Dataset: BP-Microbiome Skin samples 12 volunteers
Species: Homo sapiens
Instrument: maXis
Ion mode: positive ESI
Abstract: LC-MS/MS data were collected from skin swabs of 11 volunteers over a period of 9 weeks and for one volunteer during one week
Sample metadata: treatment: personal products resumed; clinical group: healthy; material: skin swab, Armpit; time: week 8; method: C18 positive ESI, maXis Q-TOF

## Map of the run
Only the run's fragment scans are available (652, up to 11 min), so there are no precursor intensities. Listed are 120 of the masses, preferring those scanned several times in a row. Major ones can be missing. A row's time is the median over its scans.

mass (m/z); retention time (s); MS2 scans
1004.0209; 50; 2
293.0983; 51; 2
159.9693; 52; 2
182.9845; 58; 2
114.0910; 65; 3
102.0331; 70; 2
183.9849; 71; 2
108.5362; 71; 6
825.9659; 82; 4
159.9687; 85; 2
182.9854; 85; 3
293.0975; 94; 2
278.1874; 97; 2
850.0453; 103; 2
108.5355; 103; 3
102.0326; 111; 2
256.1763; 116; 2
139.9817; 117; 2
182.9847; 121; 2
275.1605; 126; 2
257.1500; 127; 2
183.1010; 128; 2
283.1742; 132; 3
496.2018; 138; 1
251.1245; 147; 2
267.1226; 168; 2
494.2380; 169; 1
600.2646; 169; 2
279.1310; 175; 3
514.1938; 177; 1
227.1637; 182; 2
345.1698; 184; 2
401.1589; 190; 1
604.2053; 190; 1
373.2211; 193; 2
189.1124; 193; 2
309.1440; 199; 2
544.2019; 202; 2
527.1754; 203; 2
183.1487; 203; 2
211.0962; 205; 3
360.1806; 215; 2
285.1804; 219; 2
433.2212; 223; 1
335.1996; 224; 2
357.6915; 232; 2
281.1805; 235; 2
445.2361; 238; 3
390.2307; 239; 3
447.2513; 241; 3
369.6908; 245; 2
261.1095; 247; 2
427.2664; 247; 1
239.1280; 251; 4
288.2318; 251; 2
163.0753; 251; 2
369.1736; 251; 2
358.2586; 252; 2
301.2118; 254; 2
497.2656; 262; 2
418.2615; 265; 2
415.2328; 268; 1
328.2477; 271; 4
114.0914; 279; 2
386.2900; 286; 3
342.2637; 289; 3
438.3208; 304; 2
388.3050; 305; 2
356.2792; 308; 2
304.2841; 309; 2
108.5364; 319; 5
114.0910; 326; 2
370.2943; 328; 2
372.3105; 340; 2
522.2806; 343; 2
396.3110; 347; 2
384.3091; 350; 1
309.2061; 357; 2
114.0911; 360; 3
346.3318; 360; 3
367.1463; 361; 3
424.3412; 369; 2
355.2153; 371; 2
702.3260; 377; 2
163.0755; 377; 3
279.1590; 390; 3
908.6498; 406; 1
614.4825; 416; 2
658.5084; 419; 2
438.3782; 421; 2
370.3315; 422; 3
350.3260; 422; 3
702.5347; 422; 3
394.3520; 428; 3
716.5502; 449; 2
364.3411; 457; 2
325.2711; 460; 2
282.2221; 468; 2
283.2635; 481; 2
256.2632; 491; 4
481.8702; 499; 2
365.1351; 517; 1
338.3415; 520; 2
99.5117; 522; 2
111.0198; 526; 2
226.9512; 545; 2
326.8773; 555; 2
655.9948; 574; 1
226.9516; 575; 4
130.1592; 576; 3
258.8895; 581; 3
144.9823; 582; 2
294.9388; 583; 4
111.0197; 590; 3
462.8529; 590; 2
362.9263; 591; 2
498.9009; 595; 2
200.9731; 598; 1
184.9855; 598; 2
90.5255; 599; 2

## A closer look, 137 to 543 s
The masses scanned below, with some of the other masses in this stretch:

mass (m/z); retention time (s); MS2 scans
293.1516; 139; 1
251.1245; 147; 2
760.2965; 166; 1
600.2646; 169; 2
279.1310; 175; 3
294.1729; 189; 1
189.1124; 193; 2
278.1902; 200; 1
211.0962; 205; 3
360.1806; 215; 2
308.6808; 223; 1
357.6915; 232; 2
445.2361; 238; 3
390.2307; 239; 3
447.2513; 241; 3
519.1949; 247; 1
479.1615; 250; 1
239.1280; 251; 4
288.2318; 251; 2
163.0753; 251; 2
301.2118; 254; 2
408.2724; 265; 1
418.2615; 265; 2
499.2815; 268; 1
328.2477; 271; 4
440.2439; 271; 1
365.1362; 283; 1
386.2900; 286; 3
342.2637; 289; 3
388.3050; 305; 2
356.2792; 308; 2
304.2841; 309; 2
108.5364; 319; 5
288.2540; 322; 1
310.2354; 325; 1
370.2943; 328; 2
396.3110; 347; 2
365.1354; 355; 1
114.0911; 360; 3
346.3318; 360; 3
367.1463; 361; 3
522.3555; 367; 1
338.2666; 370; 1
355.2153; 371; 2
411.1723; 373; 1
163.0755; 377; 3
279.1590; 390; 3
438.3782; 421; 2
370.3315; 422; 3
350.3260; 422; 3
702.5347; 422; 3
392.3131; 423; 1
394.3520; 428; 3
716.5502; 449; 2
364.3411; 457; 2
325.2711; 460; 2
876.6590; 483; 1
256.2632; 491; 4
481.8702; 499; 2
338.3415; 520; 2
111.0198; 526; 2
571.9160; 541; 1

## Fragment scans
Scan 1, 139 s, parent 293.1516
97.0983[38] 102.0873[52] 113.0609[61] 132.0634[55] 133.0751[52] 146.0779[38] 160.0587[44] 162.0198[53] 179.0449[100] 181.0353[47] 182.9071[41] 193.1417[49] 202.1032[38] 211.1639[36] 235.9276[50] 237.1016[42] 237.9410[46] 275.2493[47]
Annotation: Tentative composition C12H25N2O4S+. This scan alone may not settle the call. Some main peaks are unassigned, so the spectrum may be mixed.

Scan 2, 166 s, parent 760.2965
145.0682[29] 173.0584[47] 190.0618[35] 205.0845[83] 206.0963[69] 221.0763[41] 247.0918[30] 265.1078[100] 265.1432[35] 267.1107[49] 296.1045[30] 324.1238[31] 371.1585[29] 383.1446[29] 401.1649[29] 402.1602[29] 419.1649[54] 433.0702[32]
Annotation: Tentative composition C34H50NO18+.
Peaks: 173.0584 C11H9O2+; 205.0845 C12H13O3+; 206.0963 C15H12N+; 265.1078 C14H17O5+; 265.1432 C15H21O4+; 324.1238 C19H18NO4+; 383.1446 C29H19O+; 401.1649 C15H29O12+; 402.1602 C14H28NO12+

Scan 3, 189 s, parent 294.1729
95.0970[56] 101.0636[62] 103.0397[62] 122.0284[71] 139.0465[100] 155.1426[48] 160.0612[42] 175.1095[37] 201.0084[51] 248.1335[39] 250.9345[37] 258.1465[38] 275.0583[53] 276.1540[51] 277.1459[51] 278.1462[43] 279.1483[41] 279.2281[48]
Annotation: Neutral losses: NH3 to 277.1459.

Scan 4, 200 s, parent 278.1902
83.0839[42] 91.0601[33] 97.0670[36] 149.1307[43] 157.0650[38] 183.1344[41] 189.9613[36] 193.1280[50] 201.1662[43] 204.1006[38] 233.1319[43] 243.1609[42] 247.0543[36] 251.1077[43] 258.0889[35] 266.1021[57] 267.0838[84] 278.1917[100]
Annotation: Neutral losses: C2H7N to 233.1319.

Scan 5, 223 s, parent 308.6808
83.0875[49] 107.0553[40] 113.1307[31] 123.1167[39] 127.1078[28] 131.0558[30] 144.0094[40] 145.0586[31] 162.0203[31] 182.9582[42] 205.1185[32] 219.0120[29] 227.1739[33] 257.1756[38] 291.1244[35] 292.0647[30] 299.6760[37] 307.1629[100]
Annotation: No annotation.

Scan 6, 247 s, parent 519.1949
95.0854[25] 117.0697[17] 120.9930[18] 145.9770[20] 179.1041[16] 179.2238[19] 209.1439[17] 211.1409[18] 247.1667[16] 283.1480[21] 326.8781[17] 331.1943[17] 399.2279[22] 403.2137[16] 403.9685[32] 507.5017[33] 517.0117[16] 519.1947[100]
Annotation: Small ions: 117.0697 C9H9+, 95.0854 C7H11+.

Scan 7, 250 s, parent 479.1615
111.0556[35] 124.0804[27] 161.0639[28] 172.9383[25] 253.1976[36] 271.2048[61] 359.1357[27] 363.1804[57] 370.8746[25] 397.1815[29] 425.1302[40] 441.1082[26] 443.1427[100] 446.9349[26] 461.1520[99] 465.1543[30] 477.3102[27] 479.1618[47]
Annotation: Neutral losses: H2O to 461.1520, 2 H2O to 443.1427, 3 H2O to 425.1302. Small ions: 111.0556 C5H7N2O+.

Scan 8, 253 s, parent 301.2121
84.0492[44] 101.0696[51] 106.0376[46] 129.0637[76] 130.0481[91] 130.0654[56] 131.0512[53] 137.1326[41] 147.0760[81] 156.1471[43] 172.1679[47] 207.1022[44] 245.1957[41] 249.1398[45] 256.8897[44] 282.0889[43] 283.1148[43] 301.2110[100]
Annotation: Composition C15H29N2O4+; not identified further. Some main peaks are unassigned, so the spectrum may be mixed.

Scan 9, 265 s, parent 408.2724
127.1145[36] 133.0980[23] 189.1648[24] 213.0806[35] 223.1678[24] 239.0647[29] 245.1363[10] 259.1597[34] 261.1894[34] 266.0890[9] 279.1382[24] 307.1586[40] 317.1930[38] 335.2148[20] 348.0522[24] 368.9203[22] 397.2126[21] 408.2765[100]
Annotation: Tentative composition C23H38NO5+. This scan alone may not settle the call. Some main peaks are unassigned, so the spectrum may be mixed.

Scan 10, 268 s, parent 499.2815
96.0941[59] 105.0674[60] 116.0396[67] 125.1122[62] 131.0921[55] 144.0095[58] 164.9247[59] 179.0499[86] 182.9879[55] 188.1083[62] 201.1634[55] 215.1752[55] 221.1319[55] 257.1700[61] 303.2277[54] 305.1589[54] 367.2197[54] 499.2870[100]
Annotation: Tentatively Leukotriene D-3, CCCCCCCCC=CC=CC=CC(SCC(N)C(=O)NCC(=O)O)C(O)CCCC(=O)O or a related isomer (C25H42N2O6S, [M+H]+). This scan alone may not settle the call.
Peaks: 188.1083 C12H14NO+; 201.1634 C15H21+; 215.1752 C11H23N2O2+; 257.1700 C13H25N2OS+; 303.2277 C15H31N2O4+; 305.1589 C18H25O2S+; 499.2870 C25H43N2O6S+ (precursor)

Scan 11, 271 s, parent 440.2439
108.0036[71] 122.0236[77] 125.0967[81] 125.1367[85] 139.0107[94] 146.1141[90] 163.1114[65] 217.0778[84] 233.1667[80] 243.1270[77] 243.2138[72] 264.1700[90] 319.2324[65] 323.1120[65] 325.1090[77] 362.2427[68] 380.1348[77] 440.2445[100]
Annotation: Tentative composition C21H39NNaO5S+. This ion alone may not settle the call.

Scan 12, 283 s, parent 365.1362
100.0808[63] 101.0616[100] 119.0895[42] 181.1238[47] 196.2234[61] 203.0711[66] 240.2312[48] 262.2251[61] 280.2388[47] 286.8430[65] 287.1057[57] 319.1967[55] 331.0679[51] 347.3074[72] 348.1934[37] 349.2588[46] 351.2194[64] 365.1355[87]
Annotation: Tentative composition C20H22NaO5+. This ion alone may not settle the call. Some main peaks are unassigned, so the spectrum may be mixed.

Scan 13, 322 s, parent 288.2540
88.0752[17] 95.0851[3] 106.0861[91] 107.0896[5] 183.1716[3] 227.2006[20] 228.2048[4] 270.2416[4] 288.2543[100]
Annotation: [M+H]+ of C16H33NO3: Lauryl diethanolamide, CCCCCCCCCCCC(=O)N(CCO)CCO, or an isomer much like it. Class: Fatty Acyls.
Peaks: 88.0752 C4H10NO+; 106.0861 C4H12NO2+; 227.2006 C14H27O2+ loss of C2H7NO; 270.2416 C16H32NO2+ loss of H2O; 288.2543 C16H34NO3+ (precursor)
Ranked candidates for C16H33NO3 [M+H]+: Lauryl diethanolamide, CCCCCCCCCCCC(=O)N(CCO)CCO: 15%; something else: 85%

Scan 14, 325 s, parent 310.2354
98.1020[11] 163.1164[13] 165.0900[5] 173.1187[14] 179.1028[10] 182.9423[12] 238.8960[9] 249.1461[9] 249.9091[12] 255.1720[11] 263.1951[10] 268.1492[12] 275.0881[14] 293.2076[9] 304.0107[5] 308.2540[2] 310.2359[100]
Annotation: Appears at about the same time as scan 13, and together they fit one molecule, C16H33NO3, as [M+H]+ there and [M+Na]+ here. So this ion is probably C16H33NNaO3+.

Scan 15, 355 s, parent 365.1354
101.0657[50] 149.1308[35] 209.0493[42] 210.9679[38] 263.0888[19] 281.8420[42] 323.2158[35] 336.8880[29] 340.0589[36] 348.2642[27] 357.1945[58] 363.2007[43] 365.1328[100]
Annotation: Tentative composition C20H22NaO5+. This ion alone may not settle the call. Some main peaks are unassigned, so the spectrum may be mixed.

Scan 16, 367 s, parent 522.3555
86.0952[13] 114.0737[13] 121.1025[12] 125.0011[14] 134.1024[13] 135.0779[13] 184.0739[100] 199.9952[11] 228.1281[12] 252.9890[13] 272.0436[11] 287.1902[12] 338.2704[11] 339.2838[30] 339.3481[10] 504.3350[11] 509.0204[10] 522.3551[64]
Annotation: Tentative composition C26H53NO7P+. Class: Glycerophospholipids.
Peaks: 86.0952 C5H12N+; 121.1025 C9H13+; 125.0011 C2H6O4P+; 199.9952 C3H7NO7P+; 338.2704 C20H36NO3+; 522.3551 C26H53NO7P+ (precursor)

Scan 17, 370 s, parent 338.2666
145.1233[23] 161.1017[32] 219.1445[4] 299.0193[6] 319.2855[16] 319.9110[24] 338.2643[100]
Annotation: Tentative composition C18H37NNaO3+. This ion alone may not settle the call.

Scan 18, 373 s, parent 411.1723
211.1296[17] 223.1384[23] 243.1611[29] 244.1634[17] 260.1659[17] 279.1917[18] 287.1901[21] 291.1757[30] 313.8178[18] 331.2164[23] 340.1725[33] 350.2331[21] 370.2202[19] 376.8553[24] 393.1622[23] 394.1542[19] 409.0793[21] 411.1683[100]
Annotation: Neutral losses: H2O to 393.1622, SO3 to 331.2164.

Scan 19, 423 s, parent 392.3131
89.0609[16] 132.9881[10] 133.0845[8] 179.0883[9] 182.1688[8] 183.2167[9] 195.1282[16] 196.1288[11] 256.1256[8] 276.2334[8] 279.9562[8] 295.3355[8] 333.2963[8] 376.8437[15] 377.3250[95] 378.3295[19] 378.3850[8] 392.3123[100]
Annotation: Composition C22H43NNaO3+; not identified further. This ion alone may not settle the call. Some main peaks are unassigned, so the spectrum may be mixed.

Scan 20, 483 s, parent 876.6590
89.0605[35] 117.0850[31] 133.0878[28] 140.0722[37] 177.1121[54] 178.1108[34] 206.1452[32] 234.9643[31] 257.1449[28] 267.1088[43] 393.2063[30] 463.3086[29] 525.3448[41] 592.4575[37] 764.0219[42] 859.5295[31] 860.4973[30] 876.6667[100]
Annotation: Tentative composition C44H94NO15+. The call may need more than this one scan.

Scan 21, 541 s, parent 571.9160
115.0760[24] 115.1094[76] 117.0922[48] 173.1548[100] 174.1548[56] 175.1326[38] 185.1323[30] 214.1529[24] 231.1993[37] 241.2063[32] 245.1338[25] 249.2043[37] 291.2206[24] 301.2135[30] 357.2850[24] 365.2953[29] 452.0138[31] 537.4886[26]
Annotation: Small ions: 173.1548 C10H21O2+, 117.0922 C6H13O2+.

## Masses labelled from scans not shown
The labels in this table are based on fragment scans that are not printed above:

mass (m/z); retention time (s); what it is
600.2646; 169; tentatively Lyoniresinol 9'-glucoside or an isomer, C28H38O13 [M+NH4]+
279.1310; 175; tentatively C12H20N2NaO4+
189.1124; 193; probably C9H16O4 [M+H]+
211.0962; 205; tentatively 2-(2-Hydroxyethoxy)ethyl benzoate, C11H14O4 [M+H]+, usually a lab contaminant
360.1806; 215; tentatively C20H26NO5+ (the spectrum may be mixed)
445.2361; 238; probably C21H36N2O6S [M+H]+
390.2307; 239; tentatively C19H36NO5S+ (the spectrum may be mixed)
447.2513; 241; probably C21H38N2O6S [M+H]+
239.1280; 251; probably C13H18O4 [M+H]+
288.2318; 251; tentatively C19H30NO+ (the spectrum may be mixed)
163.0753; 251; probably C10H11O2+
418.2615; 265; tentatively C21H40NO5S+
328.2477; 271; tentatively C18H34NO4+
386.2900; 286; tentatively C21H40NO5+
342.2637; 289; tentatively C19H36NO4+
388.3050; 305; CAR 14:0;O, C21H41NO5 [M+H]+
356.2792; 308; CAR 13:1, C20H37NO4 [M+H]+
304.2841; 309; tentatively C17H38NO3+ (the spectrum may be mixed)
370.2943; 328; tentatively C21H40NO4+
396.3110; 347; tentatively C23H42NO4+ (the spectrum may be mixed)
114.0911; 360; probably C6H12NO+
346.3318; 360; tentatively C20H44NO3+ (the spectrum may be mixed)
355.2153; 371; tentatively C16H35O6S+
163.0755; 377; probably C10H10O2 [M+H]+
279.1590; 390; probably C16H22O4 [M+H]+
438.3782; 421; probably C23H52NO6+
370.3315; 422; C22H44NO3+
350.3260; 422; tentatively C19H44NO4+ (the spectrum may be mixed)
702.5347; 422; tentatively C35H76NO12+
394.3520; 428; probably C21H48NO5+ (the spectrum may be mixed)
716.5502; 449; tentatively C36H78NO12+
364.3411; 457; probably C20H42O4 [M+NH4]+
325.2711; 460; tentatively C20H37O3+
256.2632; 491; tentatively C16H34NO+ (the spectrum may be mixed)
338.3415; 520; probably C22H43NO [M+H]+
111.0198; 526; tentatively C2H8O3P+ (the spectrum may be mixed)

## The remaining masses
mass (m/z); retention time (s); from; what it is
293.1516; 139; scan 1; tentatively C12H25N2O4S+ (the spectrum may be mixed)
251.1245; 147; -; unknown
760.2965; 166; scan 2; tentatively C34H50NO18+
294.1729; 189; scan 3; unknown
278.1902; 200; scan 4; unknown
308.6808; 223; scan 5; unknown
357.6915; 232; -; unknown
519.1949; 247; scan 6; unknown
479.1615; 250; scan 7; unknown
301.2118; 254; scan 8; probably C15H29N2O4+ (the spectrum may be mixed)
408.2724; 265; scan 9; tentatively C23H38NO5+ (the spectrum may be mixed)
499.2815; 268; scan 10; tentatively Leukotriene D-3 or an isomer, C25H42N2O6S [M+H]+
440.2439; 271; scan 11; tentatively C21H39NNaO5S+
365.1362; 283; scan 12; tentatively C20H22NaO5+ (the spectrum may be mixed)
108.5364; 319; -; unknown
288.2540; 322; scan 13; Lauryl diethanolamide or an isomer, C16H33NO3 [M+H]+, usually a lab contaminant
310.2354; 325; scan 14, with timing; probably [M+Na]+ of the molecule that gives 288.2540 (Lauryl diethanolamide or an isomer), usually a lab contaminant
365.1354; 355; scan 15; tentatively C20H22NaO5+ (the spectrum may be mixed)
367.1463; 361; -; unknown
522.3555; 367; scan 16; tentatively C26H53NO7P+
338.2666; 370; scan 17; tentatively C18H37NNaO3+
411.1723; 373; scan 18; unknown
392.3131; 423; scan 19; probably C22H43NNaO3+ (the spectrum may be mixed)
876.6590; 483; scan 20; tentatively C44H94NO15+
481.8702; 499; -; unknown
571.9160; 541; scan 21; unknown

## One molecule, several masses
- At 322 s, 2 masses probably come from one molecule, Lauryl diethanolamide or an isomer (C16H33NO3), usually a lab contaminant: 288.2540 [M+H]+ and 310.2354 [M+Na]+.